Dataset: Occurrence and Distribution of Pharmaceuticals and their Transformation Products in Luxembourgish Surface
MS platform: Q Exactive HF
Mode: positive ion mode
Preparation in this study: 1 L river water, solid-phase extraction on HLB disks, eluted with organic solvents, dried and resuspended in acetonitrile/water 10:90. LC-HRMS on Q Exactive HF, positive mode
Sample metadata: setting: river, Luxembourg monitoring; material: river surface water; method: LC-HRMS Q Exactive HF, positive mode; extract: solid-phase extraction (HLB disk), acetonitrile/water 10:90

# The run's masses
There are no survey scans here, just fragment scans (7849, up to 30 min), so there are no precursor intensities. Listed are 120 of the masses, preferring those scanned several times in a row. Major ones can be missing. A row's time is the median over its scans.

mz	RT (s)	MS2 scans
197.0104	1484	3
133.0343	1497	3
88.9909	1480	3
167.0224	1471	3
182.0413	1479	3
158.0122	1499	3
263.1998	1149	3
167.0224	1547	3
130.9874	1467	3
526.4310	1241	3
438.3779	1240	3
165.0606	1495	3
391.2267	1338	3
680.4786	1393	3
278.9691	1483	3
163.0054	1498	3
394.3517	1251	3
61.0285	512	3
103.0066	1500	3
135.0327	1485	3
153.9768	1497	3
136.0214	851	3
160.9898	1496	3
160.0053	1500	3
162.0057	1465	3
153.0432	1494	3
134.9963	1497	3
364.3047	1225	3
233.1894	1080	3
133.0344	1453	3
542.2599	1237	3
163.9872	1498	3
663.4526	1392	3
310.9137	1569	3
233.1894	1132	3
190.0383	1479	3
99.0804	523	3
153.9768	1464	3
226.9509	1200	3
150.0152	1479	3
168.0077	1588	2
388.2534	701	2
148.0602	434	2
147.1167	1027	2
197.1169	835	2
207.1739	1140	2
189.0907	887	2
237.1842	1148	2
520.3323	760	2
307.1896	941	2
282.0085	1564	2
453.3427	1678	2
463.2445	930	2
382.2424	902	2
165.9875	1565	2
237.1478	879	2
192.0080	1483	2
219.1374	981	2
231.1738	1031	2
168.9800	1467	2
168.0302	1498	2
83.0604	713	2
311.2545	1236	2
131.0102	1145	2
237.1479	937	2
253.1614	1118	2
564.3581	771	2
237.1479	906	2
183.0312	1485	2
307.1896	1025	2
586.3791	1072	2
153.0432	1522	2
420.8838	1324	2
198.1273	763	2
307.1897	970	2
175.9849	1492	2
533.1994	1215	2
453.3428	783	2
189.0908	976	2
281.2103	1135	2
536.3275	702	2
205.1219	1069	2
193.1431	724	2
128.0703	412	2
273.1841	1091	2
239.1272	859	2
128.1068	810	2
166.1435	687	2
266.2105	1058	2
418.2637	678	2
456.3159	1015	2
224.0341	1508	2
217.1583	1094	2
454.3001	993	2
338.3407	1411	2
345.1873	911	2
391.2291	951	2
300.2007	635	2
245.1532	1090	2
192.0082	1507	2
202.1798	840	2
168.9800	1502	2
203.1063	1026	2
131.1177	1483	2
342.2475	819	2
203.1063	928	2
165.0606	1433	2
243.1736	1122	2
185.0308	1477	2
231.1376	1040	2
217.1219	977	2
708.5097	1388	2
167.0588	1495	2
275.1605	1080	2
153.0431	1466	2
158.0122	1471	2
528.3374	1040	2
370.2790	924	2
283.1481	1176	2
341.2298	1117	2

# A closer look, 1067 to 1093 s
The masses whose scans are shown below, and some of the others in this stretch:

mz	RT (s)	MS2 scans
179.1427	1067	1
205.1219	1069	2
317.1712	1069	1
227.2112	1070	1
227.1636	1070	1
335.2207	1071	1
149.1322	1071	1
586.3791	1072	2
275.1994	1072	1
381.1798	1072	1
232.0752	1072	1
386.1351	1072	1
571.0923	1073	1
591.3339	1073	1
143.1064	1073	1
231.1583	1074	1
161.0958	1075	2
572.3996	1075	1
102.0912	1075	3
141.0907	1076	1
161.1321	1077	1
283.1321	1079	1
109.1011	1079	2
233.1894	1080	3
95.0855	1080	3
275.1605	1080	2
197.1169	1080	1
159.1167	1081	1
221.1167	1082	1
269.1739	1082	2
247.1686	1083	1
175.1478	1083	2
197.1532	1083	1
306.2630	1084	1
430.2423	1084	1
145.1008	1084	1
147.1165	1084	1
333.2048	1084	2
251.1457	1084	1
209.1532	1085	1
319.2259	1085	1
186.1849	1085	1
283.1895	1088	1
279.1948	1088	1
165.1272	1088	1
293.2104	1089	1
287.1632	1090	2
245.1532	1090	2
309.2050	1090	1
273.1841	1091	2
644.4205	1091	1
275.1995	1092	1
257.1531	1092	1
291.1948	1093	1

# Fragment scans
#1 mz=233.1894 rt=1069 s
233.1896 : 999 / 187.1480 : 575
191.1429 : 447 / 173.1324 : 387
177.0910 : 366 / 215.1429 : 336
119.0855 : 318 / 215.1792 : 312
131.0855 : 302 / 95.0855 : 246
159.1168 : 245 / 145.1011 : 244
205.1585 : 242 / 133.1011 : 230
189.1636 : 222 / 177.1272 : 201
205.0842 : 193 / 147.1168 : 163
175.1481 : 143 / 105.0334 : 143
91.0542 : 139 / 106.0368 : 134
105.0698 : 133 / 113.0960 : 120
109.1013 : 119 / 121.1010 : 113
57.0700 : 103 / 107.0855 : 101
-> The ion is C16H25O+. Confidence 1.00.
Peaks:
57.0700 C4H9+
91.0542 C7H7+
95.0855 C7H11+
105.0334 C7H5O+
105.0698 C8H9+
107.0855 C8H11+
109.1013 C8H13+
113.0960 C7H13O+
119.0855 C9H11+
121.1010 C9H13+
131.0855 C10H11+
133.1011 C10H13+
145.1011 C11H13+
147.1168 C11H15+
159.1168 C12H15+
173.1324 C13H17+
175.1481 C13H19+
177.1272 C12H17O+
187.1480 C14H19+
189.1636 C14H21+
191.1429 C13H19O+
205.1585 C14H21O+
215.1792 C16H23+
233.1896 C16H25O+ (precursor)

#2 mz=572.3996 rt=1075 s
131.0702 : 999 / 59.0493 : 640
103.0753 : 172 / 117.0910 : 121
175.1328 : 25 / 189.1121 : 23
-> Ion C27H58NO11+, likely [M+NH4]+ of C27H54O11; structure open. Confidence 0.99.
Peaks:
59.0493 C3H7O+
103.0753 C5H11O2+
117.0910 C6H13O2+
131.0702 C6H11O3+
Ranked candidates for C27H54O11 [M+NH4]+:
CC(O)COC(C)COC(C)COC(C)COC(C)COC(C)COC(C)COC(C)COC(C)C(=O)O (in silico): 0.10
CC(O)COC(C)COC(C)COC(C)C(=O)OC(C)COC(C)COC(C)COC(C)COC(C)CO: 0.08
CC(O)COC(C)COC(C)COC(C)COC(C)COC(C)COC(C)COC(C)COCCC(=O)O: 0.07
not listed: 0.75

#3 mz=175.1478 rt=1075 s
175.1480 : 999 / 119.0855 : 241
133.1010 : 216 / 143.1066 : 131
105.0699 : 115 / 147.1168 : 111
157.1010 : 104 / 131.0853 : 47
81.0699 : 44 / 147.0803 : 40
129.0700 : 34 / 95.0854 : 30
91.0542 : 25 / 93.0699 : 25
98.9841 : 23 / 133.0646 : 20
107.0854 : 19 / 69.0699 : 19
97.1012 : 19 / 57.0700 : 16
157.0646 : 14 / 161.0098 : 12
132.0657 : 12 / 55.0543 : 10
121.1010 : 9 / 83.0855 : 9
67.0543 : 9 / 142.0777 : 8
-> The ion is C13H19+. Confidence 1.00.
Peaks:
55.0543 C4H7+
57.0700 C4H9+
69.0699 C5H9+
81.0699 C6H9+
91.0542 C7H7+
93.0699 C7H9+
95.0854 C7H11+
97.1012 C7H13+
105.0699 C8H9+
107.0854 C8H11+
119.0855 C9H11+
131.0853 C10H11+
133.1010 C10H13+
147.1168 C11H15+
175.1480 C13H19+ (precursor)

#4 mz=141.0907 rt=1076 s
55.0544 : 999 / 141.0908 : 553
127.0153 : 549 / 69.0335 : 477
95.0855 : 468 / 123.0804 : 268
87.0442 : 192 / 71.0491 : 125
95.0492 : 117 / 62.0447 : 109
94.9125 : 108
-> The ion is C8H13O2+. Confidence 1.00.
Peaks:
55.0544 C4H7+
69.0335 C4H5O+
71.0491 C4H7O+
87.0442 C4H7O2+
95.0492 C6H7O+
95.0855 C7H11+
123.0804 C8H11O+
141.0908 C8H13O2+ (precursor)

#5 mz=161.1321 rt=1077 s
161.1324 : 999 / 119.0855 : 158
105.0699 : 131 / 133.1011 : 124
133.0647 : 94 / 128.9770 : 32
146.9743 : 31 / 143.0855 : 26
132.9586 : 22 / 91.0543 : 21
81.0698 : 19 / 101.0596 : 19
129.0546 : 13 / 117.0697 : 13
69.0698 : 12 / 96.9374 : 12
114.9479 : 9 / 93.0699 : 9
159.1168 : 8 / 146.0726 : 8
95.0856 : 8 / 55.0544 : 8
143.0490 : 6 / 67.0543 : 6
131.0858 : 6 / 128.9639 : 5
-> The ion is C12H17+. Confidence 1.00.
Peaks:
55.0544 C4H7+
69.0698 C5H9+
81.0698 C6H9+
91.0543 C7H7+
93.0699 C7H9+
95.0856 C7H11+
105.0699 C8H9+
117.0697 C9H9+
119.0855 C9H11+
133.1011 C10H13+
161.1324 C12H17+ (precursor)
Ranked candidates for C12H18O [M+H-H2O]+:
1-ethenyl-2-methyl-5-prop-1-en-2-ylcyclohex-2-en-1-ol, C=CC1(O)CC(C(=C)C)CC=C1C: 0.06
3-(6,6-dimethyl-2-bicyclo[3.1.1]hept-2-enyl)prop-2-en-1-ol, CC1(C)C2CC=C(C=CCO)C1C2: 0.04
not listed: 0.90

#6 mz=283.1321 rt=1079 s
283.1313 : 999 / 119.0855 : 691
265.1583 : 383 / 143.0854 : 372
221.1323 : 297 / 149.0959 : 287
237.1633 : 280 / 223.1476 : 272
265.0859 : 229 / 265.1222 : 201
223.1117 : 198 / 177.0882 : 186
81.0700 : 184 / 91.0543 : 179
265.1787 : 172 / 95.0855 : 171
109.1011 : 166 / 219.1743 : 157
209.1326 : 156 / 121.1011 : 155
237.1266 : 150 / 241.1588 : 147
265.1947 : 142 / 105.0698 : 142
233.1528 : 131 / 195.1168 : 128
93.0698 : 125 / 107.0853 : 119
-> The ion is C18H19O3+. Confidence 0.96.
Peaks:
81.0700 C6H9+
91.0543 C7H7+
93.0698 C7H9+
95.0855 C7H11+
105.0698 C8H9+
107.0853 C8H11+
109.1011 C8H13+
119.0855 C9H11+
121.1011 C9H13+
143.0854 C11H11+
149.0959 C10H13O+
195.1168 C15H15+
209.1326 C16H17+
221.1323 C17H17+
223.1117 C16H15O+
237.1266 C17H17O+
265.1222 C18H17O2+
283.1313 C18H19O3+ (precursor)

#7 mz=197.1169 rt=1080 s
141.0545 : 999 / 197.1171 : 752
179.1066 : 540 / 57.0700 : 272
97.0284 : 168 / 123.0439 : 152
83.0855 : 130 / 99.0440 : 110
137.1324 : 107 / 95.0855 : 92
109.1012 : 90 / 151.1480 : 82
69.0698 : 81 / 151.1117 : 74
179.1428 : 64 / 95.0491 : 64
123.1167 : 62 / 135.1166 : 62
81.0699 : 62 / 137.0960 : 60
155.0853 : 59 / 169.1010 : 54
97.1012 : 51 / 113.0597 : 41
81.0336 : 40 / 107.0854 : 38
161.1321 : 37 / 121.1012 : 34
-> The ion is C11H17O3+. Confidence 1.00.
Peaks:
57.0700 C4H9+
69.0698 C5H9+
81.0699 C6H9+
83.0855 C6H11+
95.0491 C6H7O+
95.0855 C7H11+
97.0284 C5H5O2+
97.1012 C7H13+
99.0440 C5H7O2+
109.1012 C8H13+
113.0597 C6H9O2+
123.0439 C7H7O2+
123.1167 C9H15+
135.1166 C10H15+
137.0960 C9H13O+
141.0545 C7H9O3+
151.1117 C10H15O+
179.1066 C11H15O2+
197.1171 C11H17O3+ (precursor)

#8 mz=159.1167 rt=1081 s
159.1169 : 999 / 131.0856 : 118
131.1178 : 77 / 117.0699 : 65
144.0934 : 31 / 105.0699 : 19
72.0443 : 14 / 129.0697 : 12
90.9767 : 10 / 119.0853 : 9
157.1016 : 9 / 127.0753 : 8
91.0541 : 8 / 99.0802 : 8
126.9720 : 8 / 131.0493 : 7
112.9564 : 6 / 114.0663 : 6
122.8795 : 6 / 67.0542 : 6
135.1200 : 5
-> The ion is C12H15+. Confidence 1.00.
Peaks:
67.0542 C5H7+
91.0541 C7H7+
105.0699 C8H9+
117.0699 C9H9+
119.0853 C9H11+
129.0697 C10H9+
131.0856 C10H11+
144.0934 C11H12+•
159.1169 C12H15+ (precursor)

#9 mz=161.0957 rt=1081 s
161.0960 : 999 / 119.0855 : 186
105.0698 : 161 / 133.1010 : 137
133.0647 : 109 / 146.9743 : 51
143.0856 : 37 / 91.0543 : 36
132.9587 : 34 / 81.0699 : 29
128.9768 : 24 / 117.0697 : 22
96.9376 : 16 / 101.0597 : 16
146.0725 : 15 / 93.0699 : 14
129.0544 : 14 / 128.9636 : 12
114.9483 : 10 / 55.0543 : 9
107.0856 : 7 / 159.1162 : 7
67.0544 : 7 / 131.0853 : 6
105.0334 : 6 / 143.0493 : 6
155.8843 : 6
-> The ion is C11H13O+. Confidence 1.00.
Peaks:
55.0543 C4H7+
81.0699 C6H9+
91.0543 C7H7+
93.0699 C7H9+
105.0698 C8H9+
117.0697 C9H9+
119.0855 C9H11+
133.0647 C9H9O+
133.1010 C10H13+
143.0856 C11H11+
161.0960 C11H13O+ (precursor)

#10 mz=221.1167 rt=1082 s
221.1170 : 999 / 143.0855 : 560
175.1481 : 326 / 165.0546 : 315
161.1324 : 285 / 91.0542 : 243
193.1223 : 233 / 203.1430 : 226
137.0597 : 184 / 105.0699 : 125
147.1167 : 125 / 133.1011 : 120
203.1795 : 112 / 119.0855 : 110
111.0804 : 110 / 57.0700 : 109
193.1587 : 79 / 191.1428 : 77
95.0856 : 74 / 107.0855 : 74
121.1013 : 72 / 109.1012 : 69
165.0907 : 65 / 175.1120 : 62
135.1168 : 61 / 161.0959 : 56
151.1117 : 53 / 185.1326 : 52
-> The ion is C13H17O3+. Confidence 1.00.
Peaks:
57.0700 C4H9+
91.0542 C7H7+
95.0856 C7H11+
105.0699 C8H9+
107.0855 C8H11+
109.1012 C8H13+
111.0804 C7H11O+
119.0855 C9H11+
121.1013 C9H13+
133.1011 C10H13+
135.1168 C10H15+
137.0597 C8H9O2+
143.0855 C11H11+
147.1167 C11H15+
151.1117 C10H15O+
161.0959 C11H13O+
165.0546 C9H9O3+
165.0907 C10H13O2+
175.1120 C12H15O+
193.1223 C12H17O2+
221.1170 C13H17O3+ (precursor)

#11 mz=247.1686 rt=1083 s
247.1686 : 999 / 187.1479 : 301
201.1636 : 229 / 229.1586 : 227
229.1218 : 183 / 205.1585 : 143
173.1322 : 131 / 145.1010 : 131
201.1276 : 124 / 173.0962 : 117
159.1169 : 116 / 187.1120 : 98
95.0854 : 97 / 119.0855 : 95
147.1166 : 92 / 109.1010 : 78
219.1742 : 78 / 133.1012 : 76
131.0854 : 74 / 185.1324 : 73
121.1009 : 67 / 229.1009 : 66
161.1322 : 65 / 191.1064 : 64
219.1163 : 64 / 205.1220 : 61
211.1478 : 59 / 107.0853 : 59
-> The ion is C16H23O2+. Confidence 0.99.
Peaks:
95.0854 C7H11+
107.0853 C8H11+
109.1010 C8H13+
119.0855 C9H11+
121.1009 C9H13+
131.0854 C10H11+
133.1012 C10H13+
145.1010 C11H13+
147.1166 C11H15+
159.1169 C12H15+
161.1322 C12H17+
173.0962 C12H13O+
173.1322 C13H17+
185.1324 C14H17+
187.1120 C13H15O+
187.1479 C14H19+
191.1064 C12H15O2+
201.1276 C14H17O+
201.1636 C15H21+
205.1220 C13H17O2+
205.1585 C14H21O+
211.1478 C16H19+
219.1742 C15H23O+
229.1586 C16H21O+
247.1686 C16H23O2+ (precursor)

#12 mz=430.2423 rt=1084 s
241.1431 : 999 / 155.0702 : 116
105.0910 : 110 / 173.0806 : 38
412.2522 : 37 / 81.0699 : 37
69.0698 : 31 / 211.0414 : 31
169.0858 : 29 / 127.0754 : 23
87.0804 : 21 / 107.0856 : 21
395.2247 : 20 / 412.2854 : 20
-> [M+NH4]+ of C21H32O8; a weak lead is CC(C)(COC(=O)C1CCCCC1C(=O)O)COC(=O)C1CCCCC1C(=O)O or something close to it. Confidence 0.51. Class: Carboxylic acids and derivatives.
Peaks:
105.0910 C5H13O2+
155.0702 C8H11O3+
241.1431 C13H21O4+
Ranked candidates for C21H32O8 [M+NH4]+:
CC(C)(COC(=O)C1CCCCC1C(=O)O)COC(=O)C1CCCCC1C(=O)O: 0.39
not listed: 0.61

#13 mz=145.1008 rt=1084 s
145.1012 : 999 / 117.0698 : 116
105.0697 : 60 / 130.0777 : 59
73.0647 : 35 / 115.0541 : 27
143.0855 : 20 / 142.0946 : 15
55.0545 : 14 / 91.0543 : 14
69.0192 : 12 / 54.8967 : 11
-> The ion is C11H13+. Confidence 1.00.
Peaks:
55.0545 C4H7+
91.0543 C7H7+
105.0697 C8H9+
115.0541 C9H7+
117.0698 C9H9+
130.0777 C10H10+•
145.1012 C11H13+ (precursor)

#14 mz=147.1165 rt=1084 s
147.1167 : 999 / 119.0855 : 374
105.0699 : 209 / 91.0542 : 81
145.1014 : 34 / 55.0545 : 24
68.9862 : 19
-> The ion is C11H15+. Confidence 1.00.
Peaks:
55.0545 C4H7+
91.0542 C7H7+
105.0699 C8H9+
119.0855 C9H11+
147.1167 C11H15+ (precursor)

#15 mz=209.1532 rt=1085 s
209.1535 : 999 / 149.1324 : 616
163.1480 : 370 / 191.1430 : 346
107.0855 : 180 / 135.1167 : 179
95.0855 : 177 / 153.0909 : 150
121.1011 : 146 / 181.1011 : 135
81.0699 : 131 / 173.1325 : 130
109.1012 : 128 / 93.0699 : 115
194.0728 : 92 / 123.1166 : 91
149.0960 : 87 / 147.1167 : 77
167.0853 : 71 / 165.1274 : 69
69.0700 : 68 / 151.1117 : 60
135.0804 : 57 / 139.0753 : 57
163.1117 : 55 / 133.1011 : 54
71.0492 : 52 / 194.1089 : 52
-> The ion is C13H21O2+. Confidence 1.00.
Peaks:
69.0700 C5H9+
71.0492 C4H7O+
81.0699 C6H9+
93.0699 C7H9+
95.0855 C7H11+
107.0855 C8H11+
109.1012 C8H13+
121.1011 C9H13+
123.1166 C9H15+
133.1011 C10H13+
135.0804 C9H11O+
135.1167 C10H15+
139.0753 C8H11O2+
147.1167 C11H15+
149.0960 C10H13O+
149.1324 C11H17+
151.1117 C10H15O+
153.0909 C9H13O2+
163.1117 C11H15O+
163.1480 C12H19+
165.1274 C11H17O+
173.1325 C13H17+
191.1430 C13H19O+
209.1535 C13H21O2+ (precursor)

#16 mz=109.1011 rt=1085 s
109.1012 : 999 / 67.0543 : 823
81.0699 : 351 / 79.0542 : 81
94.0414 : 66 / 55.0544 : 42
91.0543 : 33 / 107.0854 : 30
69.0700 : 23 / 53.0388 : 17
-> The ion is C8H13+. Confidence 1.00.
Peaks:
55.0544 C4H7+
67.0543 C5H7+
79.0542 C6H7+
81.0699 C6H9+
109.1012 C8H13+ (precursor)

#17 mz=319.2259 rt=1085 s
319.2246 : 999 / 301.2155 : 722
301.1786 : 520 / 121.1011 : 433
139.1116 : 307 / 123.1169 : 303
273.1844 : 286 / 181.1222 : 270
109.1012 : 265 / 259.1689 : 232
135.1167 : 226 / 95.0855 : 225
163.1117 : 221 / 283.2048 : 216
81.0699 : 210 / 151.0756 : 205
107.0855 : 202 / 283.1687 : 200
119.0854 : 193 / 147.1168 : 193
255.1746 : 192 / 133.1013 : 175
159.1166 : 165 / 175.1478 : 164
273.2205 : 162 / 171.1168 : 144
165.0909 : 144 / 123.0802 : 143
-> The ion is C20H31O3+. Confidence 1.00.
Peaks:
81.0699 C6H9+
95.0855 C7H11+
107.0855 C8H11+
109.1012 C8H13+
119.0854 C9H11+
121.1011 C9H13+
123.0802 C8H11O+
123.1169 C9H15+
133.1013 C10H13+
135.1167 C10H15+
139.1116 C9H15O+
147.1168 C11H15+
151.0756 C9H11O2+
159.1166 C12H15+
163.1117 C11H15O+
165.0909 C10H13O2+
171.1168 C13H15+
175.1478 C13H19+
181.1222 C11H17O2+
255.1746 C18H23O+
259.1689 C17H23O2+
273.1844 C18H25O2+
273.2205 C19H29O+
283.2048 C20H27O+
301.2155 C20H29O2+
319.2246 C20H31O3+ (precursor)

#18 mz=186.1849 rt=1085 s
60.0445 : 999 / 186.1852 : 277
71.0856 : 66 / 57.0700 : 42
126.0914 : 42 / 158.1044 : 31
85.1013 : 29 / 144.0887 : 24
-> Ion C11H24NO+, likely [M+H]+ of C11H23NO; structure open. Confidence 0.99.
Peaks:
57.0700 C4H9+
60.0445 C2H6NO+
71.0856 C5H11+
186.1852 C11H24NO+ (precursor)

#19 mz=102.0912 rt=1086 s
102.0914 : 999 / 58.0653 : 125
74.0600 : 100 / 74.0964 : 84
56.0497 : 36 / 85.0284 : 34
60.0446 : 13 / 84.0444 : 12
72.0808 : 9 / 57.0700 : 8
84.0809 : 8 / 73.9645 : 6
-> The ion is C5H12NO+. Confidence 1.00.
Peaks:
56.0497 C3H6N+
57.0700 C4H9+
58.0653 C3H8N+
60.0446 C2H6NO+
72.0808 C4H10N+
74.0600 C3H8NO+
74.0964 C4H12N+
84.0809 C5H10N+
102.0914 C5H12NO+ (precursor)

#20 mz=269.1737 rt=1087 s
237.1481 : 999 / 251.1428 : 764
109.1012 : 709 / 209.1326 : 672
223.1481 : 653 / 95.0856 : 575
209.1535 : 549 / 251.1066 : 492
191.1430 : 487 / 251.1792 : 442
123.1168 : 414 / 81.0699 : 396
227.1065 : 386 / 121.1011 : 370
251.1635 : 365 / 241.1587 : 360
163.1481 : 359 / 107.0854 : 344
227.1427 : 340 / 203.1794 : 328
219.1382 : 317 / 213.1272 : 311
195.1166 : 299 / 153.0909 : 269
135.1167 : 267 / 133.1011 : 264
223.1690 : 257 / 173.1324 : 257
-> The ion is C15H25O4+. Confidence 0.93.
Peaks:
81.0699 C6H9+
95.0856 C7H11+
107.0854 C8H11+
109.1012 C8H13+
121.1011 C9H13+
123.1168 C9H15+
133.1011 C10H13+
135.1167 C10H15+
153.0909 C9H13O2+
163.1481 C12H19+
173.1324 C13H17+
191.1430 C13H19O+
209.1535 C13H21O2+
219.1382 C14H19O2+
223.1690 C14H23O2+
237.1481 C14H21O3+
251.1635 C15H23O3+
Ranked candidates for C15H24O4 [M+H]+:
CC(=O)OC1CCC2(C)C(=O)OC(C)CCC2C1C: 0.15
CC(=O)OC1CCC2(C)OC(=O)C(C)CCC2C1C: 0.11
CC1CCC2C(C)(C)OC3OC4(C)CCC1C32OO4: 0.05
not listed: 0.69

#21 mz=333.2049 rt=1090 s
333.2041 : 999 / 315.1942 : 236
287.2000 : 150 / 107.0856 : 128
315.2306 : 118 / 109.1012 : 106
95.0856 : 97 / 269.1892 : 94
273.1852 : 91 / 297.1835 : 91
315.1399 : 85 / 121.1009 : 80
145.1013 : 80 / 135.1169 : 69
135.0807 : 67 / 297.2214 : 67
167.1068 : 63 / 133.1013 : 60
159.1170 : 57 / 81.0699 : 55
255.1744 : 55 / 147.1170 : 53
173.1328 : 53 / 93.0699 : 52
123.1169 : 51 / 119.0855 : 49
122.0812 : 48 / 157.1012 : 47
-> The ion is C20H29O4+. Confidence 0.99.
Peaks:
81.0699 C6H9+
93.0699 C7H9+
95.0856 C7H11+
107.0856 C8H11+
109.1012 C8H13+
119.0855 C9H11+
121.1009 C9H13+
123.1169 C9H15+
133.1013 C10H13+
135.0807 C9H11O+
135.1169 C10H15+
145.1013 C11H13+
147.1170 C11H15+
157.1012 C12H13+
159.1170 C12H15+
167.1068 C10H15O2+
173.1328 C13H17+
255.1744 C18H23O+
269.1892 C19H25O+
273.1852 C18H25O2+
287.2000 C19H27O2+
297.1835 C20H25O2+
315.1942 C20H27O3+
333.2041 C20H29O4+ (precursor)

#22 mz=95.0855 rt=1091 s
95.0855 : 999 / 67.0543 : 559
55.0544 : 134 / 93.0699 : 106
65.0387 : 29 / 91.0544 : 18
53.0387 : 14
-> The ion is C7H11+. Confidence 1.00.
Peaks:
55.0544 C4H7+
65.0387 C5H5+
67.0543 C5H7+
95.0855 C7H11+ (precursor)
Ranked candidates for C7H12O [M+H-H2O]+:
2E,4Z-Heptadien-1-ol, CCC=CC=CCO: 0.11
not listed: 0.89

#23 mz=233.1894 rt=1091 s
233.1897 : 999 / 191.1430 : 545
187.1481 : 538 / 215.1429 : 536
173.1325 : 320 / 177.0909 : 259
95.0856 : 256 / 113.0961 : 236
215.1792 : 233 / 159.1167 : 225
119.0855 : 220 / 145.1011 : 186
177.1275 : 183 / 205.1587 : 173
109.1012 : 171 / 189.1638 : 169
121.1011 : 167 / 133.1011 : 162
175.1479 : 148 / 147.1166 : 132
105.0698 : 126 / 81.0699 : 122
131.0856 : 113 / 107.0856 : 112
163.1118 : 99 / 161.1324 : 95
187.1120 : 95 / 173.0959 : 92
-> The ion is C16H25O+. Confidence 1.00.
Peaks:
81.0699 C6H9+
95.0856 C7H11+
105.0698 C8H9+
107.0856 C8H11+
109.1012 C8H13+
113.0961 C7H13O+
119.0855 C9H11+
121.1011 C9H13+
131.0856 C10H11+
133.1011 C10H13+
145.1011 C11H13+
147.1166 C11H15+
159.1167 C12H15+
161.1324 C12H17+
163.1118 C11H15O+
173.1325 C13H17+
175.1479 C13H19+
177.1275 C12H17O+
187.1481 C14H19+
189.1638 C14H21+
191.1430 C13H19O+
205.1587 C14H21O+
215.1792 C16H23+
233.1897 C16H25O+ (precursor)

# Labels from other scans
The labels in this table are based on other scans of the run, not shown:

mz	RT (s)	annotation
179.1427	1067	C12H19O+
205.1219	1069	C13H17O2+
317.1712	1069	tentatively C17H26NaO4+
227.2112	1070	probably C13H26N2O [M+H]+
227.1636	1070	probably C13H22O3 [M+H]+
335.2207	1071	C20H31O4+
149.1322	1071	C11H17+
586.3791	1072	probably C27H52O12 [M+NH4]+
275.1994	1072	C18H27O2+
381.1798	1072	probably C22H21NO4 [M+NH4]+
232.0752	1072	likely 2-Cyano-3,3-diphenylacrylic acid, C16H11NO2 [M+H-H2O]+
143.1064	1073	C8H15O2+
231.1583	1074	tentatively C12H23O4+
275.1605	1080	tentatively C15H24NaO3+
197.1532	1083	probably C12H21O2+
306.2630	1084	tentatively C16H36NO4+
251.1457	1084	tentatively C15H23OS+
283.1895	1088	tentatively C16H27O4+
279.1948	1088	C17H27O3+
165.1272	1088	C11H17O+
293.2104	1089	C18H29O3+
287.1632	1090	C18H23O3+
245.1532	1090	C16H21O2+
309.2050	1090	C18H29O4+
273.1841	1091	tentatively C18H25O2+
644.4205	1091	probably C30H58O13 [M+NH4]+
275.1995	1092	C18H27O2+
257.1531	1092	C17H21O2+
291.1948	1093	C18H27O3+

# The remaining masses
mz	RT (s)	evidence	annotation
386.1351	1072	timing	probably [M+Na]+ of the molecule that gives 381.1798 (C22H21NO4)
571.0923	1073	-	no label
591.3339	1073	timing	probably [M+Na]+ of the molecule that gives 586.3791 (C27H52O12)
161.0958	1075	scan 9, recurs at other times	C11H13O+ (perhaps background, or a peak's tail)
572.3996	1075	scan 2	probably C27H54O11 [M+NH4]+
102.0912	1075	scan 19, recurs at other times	C5H12NO+ (perhaps background, or a peak's tail)
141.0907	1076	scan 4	C8H13O2+
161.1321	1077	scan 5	C12H17+
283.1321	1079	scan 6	C18H19O3+
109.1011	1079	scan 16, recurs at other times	C8H13+ (perhaps background, or a peak's tail)
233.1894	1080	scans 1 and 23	C16H25O+
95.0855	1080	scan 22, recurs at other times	C7H11+ (perhaps background, or a peak's tail)
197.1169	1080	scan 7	C11H17O3+
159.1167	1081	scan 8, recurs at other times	C12H15+ (perhaps background, or a peak's tail)
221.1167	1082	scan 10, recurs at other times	C13H17O3+ (perhaps background, or a peak's tail)
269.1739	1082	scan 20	C15H25O4+
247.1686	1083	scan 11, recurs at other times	C16H23O2+ (perhaps background, or a peak's tail)
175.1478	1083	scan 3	C13H19+
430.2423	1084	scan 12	tentatively CC(C)(COC(=O)C1CCCCC1C(=O)O)COC(=O)C1CCCCC1C(=O)O or an isomer, C21H32O8 [M+NH4]+
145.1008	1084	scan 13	C11H13+
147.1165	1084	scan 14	C11H15+
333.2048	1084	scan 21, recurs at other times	C20H29O4+ (perhaps background, or a peak's tail)
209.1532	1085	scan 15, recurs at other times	C13H21O2+ (perhaps background, or a peak's tail)
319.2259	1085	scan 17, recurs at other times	C20H31O3+ (perhaps background, or a peak's tail)
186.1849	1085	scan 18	probably C11H23NO [M+H]+

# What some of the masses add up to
- At 1072 s, 2 masses probably come from one molecule, C27H52O12: 586.3791 [M+NH4]+ and 591.3339 [M+Na]+.
- At 1072 s, 2 masses probably come from one molecule, C22H21NO4: 381.1798 [M+NH4]+ and 386.1351 [M+Na]+.